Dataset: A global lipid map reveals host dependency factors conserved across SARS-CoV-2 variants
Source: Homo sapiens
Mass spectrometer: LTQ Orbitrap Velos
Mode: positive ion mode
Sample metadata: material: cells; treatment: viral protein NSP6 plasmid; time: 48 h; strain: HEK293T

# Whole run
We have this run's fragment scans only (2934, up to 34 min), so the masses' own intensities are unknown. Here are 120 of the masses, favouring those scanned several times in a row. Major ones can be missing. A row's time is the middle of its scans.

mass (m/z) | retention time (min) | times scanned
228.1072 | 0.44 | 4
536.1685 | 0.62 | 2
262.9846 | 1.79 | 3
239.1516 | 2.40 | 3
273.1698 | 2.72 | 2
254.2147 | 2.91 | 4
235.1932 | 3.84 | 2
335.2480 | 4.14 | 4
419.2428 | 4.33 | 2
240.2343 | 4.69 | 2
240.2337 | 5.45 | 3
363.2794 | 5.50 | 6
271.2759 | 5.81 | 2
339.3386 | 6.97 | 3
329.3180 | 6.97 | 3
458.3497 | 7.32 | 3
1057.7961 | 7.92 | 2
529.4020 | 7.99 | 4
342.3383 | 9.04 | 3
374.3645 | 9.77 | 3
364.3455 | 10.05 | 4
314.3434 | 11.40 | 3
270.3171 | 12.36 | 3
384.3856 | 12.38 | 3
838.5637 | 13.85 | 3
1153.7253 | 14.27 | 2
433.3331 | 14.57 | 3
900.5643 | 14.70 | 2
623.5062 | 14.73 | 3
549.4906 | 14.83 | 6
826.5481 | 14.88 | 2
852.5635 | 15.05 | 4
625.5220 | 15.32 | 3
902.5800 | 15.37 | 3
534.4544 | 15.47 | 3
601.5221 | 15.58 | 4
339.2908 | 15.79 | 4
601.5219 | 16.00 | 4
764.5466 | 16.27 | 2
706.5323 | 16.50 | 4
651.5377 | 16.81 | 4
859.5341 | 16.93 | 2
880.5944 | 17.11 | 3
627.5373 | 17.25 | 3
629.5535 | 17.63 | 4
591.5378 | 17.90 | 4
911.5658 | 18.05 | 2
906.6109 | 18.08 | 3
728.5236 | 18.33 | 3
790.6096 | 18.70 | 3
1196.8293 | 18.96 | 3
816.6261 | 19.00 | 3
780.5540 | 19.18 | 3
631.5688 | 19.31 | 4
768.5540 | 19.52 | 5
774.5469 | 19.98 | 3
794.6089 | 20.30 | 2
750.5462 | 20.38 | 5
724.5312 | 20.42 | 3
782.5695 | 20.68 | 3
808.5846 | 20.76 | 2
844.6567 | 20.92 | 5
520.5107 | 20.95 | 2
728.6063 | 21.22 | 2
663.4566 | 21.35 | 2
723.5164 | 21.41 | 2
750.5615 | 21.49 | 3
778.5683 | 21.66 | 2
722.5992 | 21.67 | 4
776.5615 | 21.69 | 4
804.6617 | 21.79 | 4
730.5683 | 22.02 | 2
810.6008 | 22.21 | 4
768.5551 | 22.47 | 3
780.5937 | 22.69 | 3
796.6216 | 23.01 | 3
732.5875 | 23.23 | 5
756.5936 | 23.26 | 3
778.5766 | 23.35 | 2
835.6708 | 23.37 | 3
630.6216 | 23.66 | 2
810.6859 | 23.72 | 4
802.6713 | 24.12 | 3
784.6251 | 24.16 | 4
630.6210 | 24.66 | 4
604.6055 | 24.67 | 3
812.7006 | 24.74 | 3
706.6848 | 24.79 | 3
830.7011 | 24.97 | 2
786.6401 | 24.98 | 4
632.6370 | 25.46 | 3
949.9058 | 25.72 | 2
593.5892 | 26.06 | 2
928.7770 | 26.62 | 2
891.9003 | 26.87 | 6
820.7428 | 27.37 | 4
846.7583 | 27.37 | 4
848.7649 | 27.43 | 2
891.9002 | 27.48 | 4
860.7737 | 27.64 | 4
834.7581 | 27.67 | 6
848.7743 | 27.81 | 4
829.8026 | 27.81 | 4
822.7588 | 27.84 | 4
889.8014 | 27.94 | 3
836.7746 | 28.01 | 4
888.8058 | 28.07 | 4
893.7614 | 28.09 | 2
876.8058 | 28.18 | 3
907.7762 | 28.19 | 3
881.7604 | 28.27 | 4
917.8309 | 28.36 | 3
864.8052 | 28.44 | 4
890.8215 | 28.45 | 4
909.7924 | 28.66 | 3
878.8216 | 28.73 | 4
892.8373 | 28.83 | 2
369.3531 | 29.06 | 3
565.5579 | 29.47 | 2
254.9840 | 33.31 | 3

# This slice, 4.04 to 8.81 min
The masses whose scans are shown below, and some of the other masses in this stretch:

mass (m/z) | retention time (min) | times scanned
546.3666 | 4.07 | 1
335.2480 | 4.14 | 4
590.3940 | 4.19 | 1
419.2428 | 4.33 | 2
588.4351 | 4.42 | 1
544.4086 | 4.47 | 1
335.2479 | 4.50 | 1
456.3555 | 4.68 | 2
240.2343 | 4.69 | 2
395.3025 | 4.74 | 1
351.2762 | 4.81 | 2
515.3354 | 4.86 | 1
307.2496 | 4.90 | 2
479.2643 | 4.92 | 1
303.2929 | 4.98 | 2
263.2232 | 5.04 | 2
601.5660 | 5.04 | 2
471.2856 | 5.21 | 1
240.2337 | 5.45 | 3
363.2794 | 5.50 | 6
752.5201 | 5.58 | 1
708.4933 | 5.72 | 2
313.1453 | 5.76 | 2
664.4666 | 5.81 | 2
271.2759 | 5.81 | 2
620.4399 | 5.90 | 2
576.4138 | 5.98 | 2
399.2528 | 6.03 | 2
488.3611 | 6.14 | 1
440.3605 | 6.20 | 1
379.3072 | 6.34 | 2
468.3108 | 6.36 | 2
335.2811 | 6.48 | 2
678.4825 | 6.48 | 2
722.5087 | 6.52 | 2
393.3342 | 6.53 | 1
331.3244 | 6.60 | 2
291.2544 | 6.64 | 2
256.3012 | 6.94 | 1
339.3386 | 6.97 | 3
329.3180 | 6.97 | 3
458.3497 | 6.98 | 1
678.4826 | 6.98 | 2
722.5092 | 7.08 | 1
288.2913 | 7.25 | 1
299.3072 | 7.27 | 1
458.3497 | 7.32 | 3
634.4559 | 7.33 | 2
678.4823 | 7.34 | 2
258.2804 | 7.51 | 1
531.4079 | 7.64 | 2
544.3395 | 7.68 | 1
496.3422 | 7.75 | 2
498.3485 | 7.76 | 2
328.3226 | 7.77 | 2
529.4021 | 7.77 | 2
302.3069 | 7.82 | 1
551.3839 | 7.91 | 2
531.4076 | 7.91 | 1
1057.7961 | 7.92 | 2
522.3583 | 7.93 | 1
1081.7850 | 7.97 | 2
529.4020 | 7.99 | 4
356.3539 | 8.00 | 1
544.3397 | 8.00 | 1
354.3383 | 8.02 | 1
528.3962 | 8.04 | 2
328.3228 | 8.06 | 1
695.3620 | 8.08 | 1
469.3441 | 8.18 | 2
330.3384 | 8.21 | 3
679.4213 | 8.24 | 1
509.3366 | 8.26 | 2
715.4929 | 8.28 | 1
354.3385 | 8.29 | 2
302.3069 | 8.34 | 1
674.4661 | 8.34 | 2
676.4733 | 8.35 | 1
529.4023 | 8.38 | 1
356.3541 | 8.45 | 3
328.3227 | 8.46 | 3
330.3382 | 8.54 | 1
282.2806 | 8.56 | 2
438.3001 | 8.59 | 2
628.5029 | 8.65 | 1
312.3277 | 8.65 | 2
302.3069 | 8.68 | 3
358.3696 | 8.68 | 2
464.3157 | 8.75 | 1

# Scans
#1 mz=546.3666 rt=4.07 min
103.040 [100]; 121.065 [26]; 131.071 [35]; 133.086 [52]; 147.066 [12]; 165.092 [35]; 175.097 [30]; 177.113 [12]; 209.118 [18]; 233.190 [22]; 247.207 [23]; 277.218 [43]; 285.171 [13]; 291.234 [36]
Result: Likely formula C28H48O9 ([M+NH4]+, ion C28H52NO9+). Estimated probability 0.94.
Candidates for C28H48O9 [M+NH4]+, with the chance of each:
- 0.17 CC(C)(C)CC(C)(C)c1ccc(OCCOCCOCCOCCOCCOCCOCC(=O)O)cc1 (in silico)
- 0.06 CCCCCCCCc1ccc(OCCOCCOCCOCCOCCOCCOCC(=O)O)cc1
- 0.77 not listed
Assigned peaks:
- 291.234 C19H31O2+
- 285.171 C15H25O5+
- 277.218 C18H29O2+
- 247.207 C17H27O+
- 233.190 C16H25O+
- 209.118 C12H17O3+
- 177.113 C8H17O4+
- 175.097 C8H15O4+
- 165.092 C10H13O2+
- 147.066 C6H11O4+
- 133.086 C6H13O3+
- 131.071 C6H11O3+
- 121.065 C8H9O+
- 103.040 C4H7O3+

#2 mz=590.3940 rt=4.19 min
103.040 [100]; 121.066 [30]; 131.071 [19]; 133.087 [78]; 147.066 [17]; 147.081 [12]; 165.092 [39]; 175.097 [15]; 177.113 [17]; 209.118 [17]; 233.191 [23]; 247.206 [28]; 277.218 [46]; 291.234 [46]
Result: Likely formula C30H52O10 ([M+NH4]+, ion C30H56NO10+). Estimated probability 0.90. Class: Benzene and substituted derivatives.
Candidates for C30H52O10 [M+NH4]+, with the chance of each:
- 0.20 CC(C)(C)CC(C)(C)c1ccc(OCCOCCOCCOCCOCCOCCOCCOCC(=O)O)cc1 (in silico)
- 0.08 CCCCCCCCc1ccc(OCCOCCOCCOCCOCCOCCOCCOCC(=O)O)cc1
- 0.72 not listed
Assigned peaks:
- 291.234 C19H31O2+
- 277.218 C18H29O2+
- 247.206 C17H27O+
- 233.191 C16H25O+
- 209.118 C12H17O3+
- 177.113 C8H17O4+
- 175.097 C8H15O4+
- 165.092 C10H13O2+
- 147.081 C10H11O+
- 147.066 C6H11O4+
- 133.087 C6H13O3+
- 131.071 C6H11O3+
- 121.066 C8H9O+
- 103.040 C4H7O3+

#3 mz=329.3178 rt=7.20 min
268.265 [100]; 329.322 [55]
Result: Composition C19H41N2O2+; not identified further. Estimated probability 0.96.
Candidates for C19H40N2O2 [M+H]+, with the chance of each:
- 0.37 N,N-dimethyl-3-(tetradecanoylamino)propan-1-amine oxide, CCCCCCCCCCCCCC(=O)NCCC[N+](C)(C)[O-]
- 0.63 not listed
Assigned peaks:
- 268.265 C17H34NO+ (C2H7NO lost)

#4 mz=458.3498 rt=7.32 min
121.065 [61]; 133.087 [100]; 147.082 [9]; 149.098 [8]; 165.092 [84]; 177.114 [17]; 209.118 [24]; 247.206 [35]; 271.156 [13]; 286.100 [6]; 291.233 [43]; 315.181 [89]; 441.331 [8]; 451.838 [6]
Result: Likely formula C25H44O6 ([M+NH4]+, ion C25H48NO6+). Estimated probability 0.99.
Candidates for C25H44O6 [M+NH4]+, with the chance of each:
- 0.43 CCCCCCC(C)(C)c1ccc(OCCOCCOCCOCCOCCO)cc1
- 0.11 CCCCCCCCCc1ccc(OCCOCCOCCOCCOCCO)cc1
- 0.04 CCCCCC(C)(CC)c1ccc(OCCOCCOCCOCCOCCO)cc1
- 0.04 CCC(C)CCC(CC)c1ccc(OCCOCCOCCOCCOCCO)cc1
- 0.38 not listed
Assigned peaks:
- 315.181 C16H27O6+
- 271.156 C14H23O5+
- 247.206 C17H27O+
- 209.118 C12H17O3+
- 165.092 C10H13O2+
- 149.098 C10H13O+
- 147.082 C10H11O+
- 121.065 C8H9O+

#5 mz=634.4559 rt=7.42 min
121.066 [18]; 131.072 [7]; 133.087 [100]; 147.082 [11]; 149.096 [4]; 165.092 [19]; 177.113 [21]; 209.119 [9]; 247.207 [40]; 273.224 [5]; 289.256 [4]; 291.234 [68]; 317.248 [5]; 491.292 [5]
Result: [M+NH4]+ of C33H60O10: Nonoxynol-9, CCCCCCCCCc1ccc(OCCOCCOCCOCCOCCOCCOCCOCCOCCO)cc1, or an isomer much like it. Estimated probability 0.99.
Candidates for C33H60O10 [M+NH4]+, with the chance of each:
- 0.38 Nonoxynol-9, CCCCCCCCCc1ccc(OCCOCCOCCOCCOCCOCCOCCOCCOCCO)cc1
- 0.06 CCC(C)CC(C)(CC)c1ccc(OCCOCCOCCOCCOCCOCCOCCOCCOCCO)cc1
- 0.05 CCC(C)CCC(CC)c1ccc(OCCOCCOCCOCCOCCOCCOCCOCCOCCO)cc1
- 0.04 CCCCCCC(C)(C)c1ccc(OCCOCCOCCOCCOCCOCCOCCOCCOCCO)cc1
- 0.47 not listed
Assigned peaks:
- 317.248 C21H33O2+
- 291.234 C19H31O2+
- 247.207 C17H27O+
- 177.113 C8H17O4+
- 165.092 C10H13O2+
- 149.096 C10H13O+
- 147.082 C10H11O+
- 133.087 C6H13O3+
- 131.072 C6H11O3+
- 121.066 C8H9O+

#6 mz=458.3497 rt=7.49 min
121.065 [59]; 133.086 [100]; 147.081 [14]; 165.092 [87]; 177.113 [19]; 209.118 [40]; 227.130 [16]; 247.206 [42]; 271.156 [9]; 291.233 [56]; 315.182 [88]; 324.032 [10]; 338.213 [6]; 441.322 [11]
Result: Likely formula C25H44O6 ([M+NH4]+, ion C25H48NO6+). Estimated probability 1.00. Class: Benzene and substituted derivatives.
Candidates for C25H44O6 [M+NH4]+, with the chance of each:
- 0.43 CCCCCCC(C)(C)c1ccc(OCCOCCOCCOCCOCCO)cc1
- 0.11 CCCCCCCCCc1ccc(OCCOCCOCCOCCOCCO)cc1
- 0.04 CCCCCC(C)(CC)c1ccc(OCCOCCOCCOCCOCCO)cc1
- 0.04 CCC(C)CCC(CC)c1ccc(OCCOCCOCCOCCOCCO)cc1
- 0.38 not listed
Assigned peaks:
- 441.322 C25H45O6+ (NH3 lost)
- 315.182 C16H27O6+
- 271.156 C14H23O5+
- 247.206 C17H27O+
- 209.118 C12H17O3+
- 165.092 C10H13O2+
- 147.081 C10H11O+
- 121.065 C8H9O+

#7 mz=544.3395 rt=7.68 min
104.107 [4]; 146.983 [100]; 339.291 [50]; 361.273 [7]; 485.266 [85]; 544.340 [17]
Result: Likely formula C26H52NO7P ([M+Na]+, ion C26H52NNaO7P+). Estimated probability 0.99.
Assigned peaks:
- 544.340 C26H52NNaO7P+ precursor
- 485.266 C23H43NaO7P+ (C3H9N lost)
- 361.273 C21H38NaO3+
- 339.291 C21H39O3+
- 146.983 C2H5NaO4P+

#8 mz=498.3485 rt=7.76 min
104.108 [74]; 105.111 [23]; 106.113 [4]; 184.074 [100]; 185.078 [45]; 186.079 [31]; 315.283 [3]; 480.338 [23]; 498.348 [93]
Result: Composition C24H51NO7P+; not identified further. Estimated probability 0.92. Class: Glycerophospholipids. The selected precursor is its M+2 isotope peak.

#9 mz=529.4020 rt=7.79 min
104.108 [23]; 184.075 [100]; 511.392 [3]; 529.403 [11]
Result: Candidate ion formulas, none certain: C32H53N2O4+ 0.89. Fragments with one fitting formula: 104.108 C5H14NO+.

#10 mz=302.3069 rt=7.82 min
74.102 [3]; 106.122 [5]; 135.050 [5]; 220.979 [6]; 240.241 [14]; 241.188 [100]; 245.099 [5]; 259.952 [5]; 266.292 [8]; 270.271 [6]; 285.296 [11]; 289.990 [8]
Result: Composition C18H40NO2+; not identified further. Some main peaks are unassigned, so the spectrum may be mixed.

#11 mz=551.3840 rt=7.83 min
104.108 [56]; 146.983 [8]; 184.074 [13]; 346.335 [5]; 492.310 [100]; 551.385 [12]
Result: Tentative composition C32H52N2NaO4+. Another ion of the same compound would help confirm this. Estimated probability 0.75.
Assigned peaks:
- 551.385 C32H52N2NaO4+ precursor
- 492.310 C29H43NNaO4+ (C3H9N lost)
- 104.108 C5H14NO+

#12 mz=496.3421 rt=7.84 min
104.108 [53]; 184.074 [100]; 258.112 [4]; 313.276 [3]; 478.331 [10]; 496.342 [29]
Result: Fragments are those of a lysophosphatidylcholine. Mass fits LPC 16:0, C24H50NO7P, as [M+H]+. The spectrum gives chain length, not branching or attachment site.
Assigned peaks:
- 496.342 C24H51NO7P+ precursor
- 478.331 C24H49NO6P+ (H2O lost)
- 184.074 C5H15NO4P+
- 104.108 C5H14NO+

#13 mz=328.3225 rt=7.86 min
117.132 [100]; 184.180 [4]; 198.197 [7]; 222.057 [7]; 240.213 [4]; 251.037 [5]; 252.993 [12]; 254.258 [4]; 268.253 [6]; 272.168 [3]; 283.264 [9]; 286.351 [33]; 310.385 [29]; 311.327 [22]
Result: Tentative composition C20H42NO2+. Some main peaks are unassigned, so the spectrum may be mixed.

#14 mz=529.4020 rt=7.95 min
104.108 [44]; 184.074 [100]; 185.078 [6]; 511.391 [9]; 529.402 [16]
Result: Candidate ion formulas, none certain: C32H53N2O4+ 0.83; C25H58N2O7P+ 0.14. If C32H53N2O4+: assigned product ions: 511.391 C32H51N2O3+, 104.108 C5H14NO+.

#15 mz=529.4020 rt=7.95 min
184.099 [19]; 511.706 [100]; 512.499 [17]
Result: Tentative composition C32H53N2O4+. This scan alone may not settle the call. Some main peaks are unassigned, so the spectrum may be mixed.

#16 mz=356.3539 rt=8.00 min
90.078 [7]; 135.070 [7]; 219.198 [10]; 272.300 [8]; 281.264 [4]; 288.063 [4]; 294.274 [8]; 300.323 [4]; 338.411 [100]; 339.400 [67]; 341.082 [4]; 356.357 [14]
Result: Tentative composition C22H46NO2+. Some main peaks are unassigned, so the spectrum may be mixed.

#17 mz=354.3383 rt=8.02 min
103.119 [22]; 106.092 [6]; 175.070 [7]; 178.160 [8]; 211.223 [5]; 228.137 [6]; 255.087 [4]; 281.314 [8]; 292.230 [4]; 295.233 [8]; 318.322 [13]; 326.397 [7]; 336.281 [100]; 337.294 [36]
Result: Tentative composition C22H44NO2+. This scan alone may not settle the call. Some main peaks are unassigned, so the spectrum may be mixed.

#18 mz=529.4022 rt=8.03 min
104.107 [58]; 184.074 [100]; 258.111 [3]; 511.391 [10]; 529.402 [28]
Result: Formula only (level 4): ion C32H53N2O4+; adduct uncertain.
Assigned peaks:
- 529.402 C32H53N2O4+ precursor
- 511.391 C32H51N2O3+ (H2O lost)
- 104.107 C5H14NO+

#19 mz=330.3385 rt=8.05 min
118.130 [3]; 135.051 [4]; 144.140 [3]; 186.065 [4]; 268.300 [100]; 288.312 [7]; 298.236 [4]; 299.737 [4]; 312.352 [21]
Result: Composition C20H44NO2+; not identified further. Estimated probability 0.95.
Assigned peaks:
- 268.300 C18H38N+ (C2H6O2 lost)

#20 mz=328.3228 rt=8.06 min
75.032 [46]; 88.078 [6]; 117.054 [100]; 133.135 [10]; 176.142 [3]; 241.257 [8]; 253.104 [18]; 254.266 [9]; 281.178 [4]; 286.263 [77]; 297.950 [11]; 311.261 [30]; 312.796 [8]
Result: Tentative composition C20H42NO2+. Some main peaks are unassigned, so the spectrum may be mixed.

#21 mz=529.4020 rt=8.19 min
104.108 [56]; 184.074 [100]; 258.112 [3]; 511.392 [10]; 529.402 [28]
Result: Candidate ion formulas, none certain: C32H53N2O4+ 0.85; C25H58N2O7P+ 0.15. Top candidate: [M+H]+ of C32H52N2O4. If C32H53N2O4+: fragments: 511.392 C32H51N2O3+, 104.108 C5H14NO+.

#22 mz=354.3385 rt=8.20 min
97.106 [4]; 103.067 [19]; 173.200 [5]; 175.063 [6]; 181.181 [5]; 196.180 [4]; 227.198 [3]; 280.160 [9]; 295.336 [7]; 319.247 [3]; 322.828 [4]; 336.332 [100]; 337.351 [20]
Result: Tentative composition C22H44NO2+.

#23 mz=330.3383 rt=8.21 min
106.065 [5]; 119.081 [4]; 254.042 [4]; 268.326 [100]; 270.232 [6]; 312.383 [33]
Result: Tentative composition C20H44NO2+. Some main peaks are unassigned, so the spectrum may be mixed.

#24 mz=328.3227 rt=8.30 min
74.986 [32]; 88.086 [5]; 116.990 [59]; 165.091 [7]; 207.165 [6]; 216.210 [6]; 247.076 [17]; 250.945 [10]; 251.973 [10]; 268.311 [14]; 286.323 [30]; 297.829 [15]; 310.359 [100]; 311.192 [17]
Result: Tentative composition C20H42NO2+. Some main peaks are unassigned, so the spectrum may be mixed.

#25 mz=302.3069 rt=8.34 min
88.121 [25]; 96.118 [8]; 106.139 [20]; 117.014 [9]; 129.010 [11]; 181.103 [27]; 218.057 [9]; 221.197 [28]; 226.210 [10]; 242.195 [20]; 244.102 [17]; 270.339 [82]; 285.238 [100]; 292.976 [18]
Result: Composition C18H40NO2+; not identified further. Some main peaks are unassigned, so the spectrum may be mixed.

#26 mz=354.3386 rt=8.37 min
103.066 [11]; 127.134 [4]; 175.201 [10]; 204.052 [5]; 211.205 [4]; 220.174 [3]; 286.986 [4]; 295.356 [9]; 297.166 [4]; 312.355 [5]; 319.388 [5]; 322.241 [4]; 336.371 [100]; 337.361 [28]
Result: Tentative composition C22H44NO2+. Some main peaks are unassigned, so the spectrum may be mixed.

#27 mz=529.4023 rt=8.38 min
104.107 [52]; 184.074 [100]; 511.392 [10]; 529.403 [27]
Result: Precursor ion composition C32H53N2O4+; no structure assigned.
Assigned peaks:
- 529.403 C32H53N2O4+ precursor
- 511.392 C32H51N2O3+ (H2O lost)
- 104.107 C5H14NO+

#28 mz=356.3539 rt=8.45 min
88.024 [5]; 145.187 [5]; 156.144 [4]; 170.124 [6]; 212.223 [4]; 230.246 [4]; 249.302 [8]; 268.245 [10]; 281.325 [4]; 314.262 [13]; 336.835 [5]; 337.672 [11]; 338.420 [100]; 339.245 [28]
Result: Tentative composition C22H46NO2+. Some main peaks are unassigned, so the spectrum may be mixed.

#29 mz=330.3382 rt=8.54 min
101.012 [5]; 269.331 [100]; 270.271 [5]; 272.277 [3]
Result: Tentative composition C20H44NO2+.

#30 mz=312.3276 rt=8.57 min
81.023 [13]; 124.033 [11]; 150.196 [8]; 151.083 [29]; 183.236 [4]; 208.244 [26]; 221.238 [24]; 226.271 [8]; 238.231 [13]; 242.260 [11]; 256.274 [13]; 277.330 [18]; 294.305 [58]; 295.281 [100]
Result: Composition C20H42NO+; not identified further. This scan alone may not settle the call. Some main peaks are unassigned, so the spectrum may be mixed.

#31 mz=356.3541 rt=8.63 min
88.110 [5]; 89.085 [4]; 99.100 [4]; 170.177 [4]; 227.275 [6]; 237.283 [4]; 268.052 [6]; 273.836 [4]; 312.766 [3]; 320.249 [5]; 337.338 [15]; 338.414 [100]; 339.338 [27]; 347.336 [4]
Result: Composition C22H46NO2+; not identified further. Some main peaks are unassigned, so the spectrum may be mixed.

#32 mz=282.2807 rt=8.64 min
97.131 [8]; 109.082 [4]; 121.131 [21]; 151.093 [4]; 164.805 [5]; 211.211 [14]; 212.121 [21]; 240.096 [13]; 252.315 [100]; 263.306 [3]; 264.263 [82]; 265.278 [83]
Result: Composition C18H36NO+; not identified further. This scan alone may not settle the call. Some main peaks are unassigned, so the spectrum may be mixed.

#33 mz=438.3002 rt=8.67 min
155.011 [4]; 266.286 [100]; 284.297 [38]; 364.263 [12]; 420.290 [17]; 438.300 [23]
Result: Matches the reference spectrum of LPE O-16:1: C21H44NO6P, ion [M+H]+. The chain is known only by its carbons and double bonds.
Assigned peaks:
- 438.300 C21H45NO6P+ precursor
- 420.290 C21H43NO5P+ (H2O lost)
- 364.263 C18H39NO4P+ (C3H6O2 lost)
- 284.297 C18H38NO+
- 266.286 C18H36N+
- 155.011 C3H8O5P+

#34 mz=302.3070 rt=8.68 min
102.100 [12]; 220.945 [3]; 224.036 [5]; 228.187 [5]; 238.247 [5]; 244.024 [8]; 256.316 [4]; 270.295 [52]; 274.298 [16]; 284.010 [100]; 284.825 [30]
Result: Tentative composition C18H40NO2+. Some main peaks are unassigned, so the spectrum may be mixed.

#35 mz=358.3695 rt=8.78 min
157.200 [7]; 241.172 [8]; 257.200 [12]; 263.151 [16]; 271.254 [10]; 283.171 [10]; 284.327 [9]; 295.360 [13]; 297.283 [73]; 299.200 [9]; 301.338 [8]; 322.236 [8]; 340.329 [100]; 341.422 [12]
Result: Tentative composition C22H48NO2+. Some main peaks are unassigned, so the spectrum may be mixed.

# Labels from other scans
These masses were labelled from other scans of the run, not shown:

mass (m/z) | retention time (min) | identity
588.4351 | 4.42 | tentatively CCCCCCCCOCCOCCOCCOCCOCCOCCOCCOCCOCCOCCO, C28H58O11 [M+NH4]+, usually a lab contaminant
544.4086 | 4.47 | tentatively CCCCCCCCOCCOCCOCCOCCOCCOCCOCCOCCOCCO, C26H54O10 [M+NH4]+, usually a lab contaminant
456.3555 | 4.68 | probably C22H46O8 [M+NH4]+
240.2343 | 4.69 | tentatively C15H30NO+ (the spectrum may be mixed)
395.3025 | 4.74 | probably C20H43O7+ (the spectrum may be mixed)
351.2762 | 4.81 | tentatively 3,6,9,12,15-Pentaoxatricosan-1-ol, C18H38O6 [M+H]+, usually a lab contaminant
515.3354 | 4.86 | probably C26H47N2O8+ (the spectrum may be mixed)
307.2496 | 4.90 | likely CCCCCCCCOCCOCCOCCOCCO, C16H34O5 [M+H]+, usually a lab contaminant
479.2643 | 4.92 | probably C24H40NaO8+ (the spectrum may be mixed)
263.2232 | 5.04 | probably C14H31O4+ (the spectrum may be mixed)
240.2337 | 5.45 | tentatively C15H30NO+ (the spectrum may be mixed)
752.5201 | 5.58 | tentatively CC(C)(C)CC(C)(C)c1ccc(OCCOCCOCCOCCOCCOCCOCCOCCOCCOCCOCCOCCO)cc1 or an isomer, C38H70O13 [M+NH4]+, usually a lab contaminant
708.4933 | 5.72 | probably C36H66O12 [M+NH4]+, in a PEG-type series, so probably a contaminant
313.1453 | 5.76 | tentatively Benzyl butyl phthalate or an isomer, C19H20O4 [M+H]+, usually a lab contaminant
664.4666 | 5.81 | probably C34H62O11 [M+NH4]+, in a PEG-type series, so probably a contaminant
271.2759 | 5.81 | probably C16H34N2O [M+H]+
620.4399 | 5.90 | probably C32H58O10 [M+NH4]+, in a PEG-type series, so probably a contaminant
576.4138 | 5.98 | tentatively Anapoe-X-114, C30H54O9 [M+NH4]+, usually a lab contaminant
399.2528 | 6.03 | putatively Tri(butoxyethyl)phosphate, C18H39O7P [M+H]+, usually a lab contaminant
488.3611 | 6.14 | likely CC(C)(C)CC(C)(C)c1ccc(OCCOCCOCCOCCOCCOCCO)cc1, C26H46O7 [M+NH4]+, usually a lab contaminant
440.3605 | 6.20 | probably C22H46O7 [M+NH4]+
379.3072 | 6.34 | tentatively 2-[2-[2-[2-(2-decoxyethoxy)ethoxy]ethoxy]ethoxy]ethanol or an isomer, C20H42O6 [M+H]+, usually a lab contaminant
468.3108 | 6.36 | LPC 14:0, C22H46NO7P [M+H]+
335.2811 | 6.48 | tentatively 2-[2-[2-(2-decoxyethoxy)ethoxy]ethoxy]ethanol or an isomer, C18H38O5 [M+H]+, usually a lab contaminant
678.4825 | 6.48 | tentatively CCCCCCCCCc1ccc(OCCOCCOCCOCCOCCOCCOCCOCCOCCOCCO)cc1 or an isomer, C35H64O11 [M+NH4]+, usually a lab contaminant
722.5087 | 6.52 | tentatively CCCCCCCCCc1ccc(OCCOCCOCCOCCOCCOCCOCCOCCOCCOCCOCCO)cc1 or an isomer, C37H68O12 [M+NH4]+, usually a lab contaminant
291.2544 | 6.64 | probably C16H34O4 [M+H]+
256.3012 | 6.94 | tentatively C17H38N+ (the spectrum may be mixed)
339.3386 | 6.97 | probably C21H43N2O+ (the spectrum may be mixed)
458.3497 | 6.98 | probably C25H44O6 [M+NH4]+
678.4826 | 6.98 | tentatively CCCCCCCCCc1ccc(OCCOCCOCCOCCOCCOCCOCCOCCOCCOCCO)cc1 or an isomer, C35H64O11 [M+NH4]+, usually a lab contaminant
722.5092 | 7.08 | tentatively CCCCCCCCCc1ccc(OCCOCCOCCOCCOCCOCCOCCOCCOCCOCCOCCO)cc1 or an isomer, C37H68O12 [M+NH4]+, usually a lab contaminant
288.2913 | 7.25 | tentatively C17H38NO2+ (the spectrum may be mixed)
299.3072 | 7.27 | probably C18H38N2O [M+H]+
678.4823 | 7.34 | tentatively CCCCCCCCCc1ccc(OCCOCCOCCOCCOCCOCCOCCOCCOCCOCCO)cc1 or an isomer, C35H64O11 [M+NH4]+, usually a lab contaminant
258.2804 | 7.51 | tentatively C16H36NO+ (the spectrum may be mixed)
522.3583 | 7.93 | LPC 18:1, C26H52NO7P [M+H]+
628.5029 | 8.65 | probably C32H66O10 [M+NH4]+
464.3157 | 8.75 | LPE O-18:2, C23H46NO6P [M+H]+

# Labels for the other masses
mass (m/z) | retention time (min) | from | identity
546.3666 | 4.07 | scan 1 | probably C28H48O9 [M+NH4]+
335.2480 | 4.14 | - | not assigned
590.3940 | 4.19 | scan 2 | probably C30H52O10 [M+NH4]+
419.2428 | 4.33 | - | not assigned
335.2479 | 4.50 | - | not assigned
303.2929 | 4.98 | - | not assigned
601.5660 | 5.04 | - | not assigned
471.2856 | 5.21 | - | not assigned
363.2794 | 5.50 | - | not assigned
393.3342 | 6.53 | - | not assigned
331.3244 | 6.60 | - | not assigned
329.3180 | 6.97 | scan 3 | C19H41N2O2+
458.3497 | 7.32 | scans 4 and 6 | probably C25H44O6 [M+NH4]+
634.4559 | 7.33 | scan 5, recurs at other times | Nonoxynol-9 or an isomer, C33H60O10 [M+NH4]+, usually a lab contaminant (perhaps background, or a peak's tail)
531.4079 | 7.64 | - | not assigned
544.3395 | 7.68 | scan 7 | probably C26H52NO7P [M+Na]+
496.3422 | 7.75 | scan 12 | LPC 16:0, C24H50NO7P [M+H]+
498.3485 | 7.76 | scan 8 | perhaps an isotope peak of C24H51NO7P+
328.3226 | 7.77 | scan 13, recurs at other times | tentatively C20H42NO2+ (the spectrum may be mixed) (perhaps background, or a peak's tail)
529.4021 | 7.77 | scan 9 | not assigned
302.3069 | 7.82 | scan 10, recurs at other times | probably C18H40NO2+ (the spectrum may be mixed) (perhaps background, or a peak's tail)
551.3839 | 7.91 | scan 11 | tentatively C32H52N2NaO4+
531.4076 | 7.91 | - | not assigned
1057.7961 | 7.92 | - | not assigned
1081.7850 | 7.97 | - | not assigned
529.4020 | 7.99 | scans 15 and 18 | tentatively C32H53N2O4+ (the spectrum may be mixed)
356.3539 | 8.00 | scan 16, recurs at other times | tentatively C22H46NO2+ (the spectrum may be mixed) (perhaps background, or a peak's tail)
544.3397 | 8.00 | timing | probably [M+Na]+ of the molecule that gives 522.3583 (LPC 18:1)
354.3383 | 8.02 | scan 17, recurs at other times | tentatively C22H44NO2+ (the spectrum may be mixed) (perhaps background, or a peak's tail)
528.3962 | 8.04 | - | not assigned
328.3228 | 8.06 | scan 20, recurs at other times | tentatively C20H42NO2+ (the spectrum may be mixed) (perhaps background, or a peak's tail)
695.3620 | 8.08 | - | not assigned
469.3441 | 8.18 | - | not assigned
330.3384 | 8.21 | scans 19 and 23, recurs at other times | C20H44NO2+ (perhaps background, or a peak's tail)
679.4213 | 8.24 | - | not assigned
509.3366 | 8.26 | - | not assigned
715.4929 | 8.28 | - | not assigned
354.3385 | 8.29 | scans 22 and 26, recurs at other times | tentatively C22H44NO2+ (perhaps background, or a peak's tail)
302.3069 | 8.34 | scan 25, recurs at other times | probably C18H40NO2+ (the spectrum may be mixed) (perhaps background, or a peak's tail)
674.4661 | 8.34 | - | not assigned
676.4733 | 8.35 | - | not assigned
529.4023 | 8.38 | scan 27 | C32H53N2O4+
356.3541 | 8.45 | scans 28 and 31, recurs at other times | tentatively C22H46NO2+ (the spectrum may be mixed) (perhaps background, or a peak's tail)
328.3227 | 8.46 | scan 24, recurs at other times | tentatively C20H42NO2+ (the spectrum may be mixed) (perhaps background, or a peak's tail)
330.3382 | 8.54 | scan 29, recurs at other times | tentatively C20H44NO2+ (perhaps background, or a peak's tail)
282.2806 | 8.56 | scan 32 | probably C18H36NO+ (the spectrum may be mixed)
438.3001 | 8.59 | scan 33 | putatively LPE O-16:1, C21H44NO6P [M+H]+
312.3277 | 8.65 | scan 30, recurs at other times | probably C20H42NO+ (the spectrum may be mixed) (perhaps background, or a peak's tail)
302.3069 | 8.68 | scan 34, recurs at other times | tentatively C18H40NO2+ (the spectrum may be mixed) (perhaps background, or a peak's tail)
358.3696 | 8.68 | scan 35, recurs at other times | tentatively C22H48NO2+ (the spectrum may be mixed) (perhaps background, or a peak's tail)

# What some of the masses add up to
- At 7.93 min, 2 masses probably come from one molecule, LPC 18:1 (C26H52NO7P): 522.3583 [M+H]+ and 544.3397 [M+Na]+.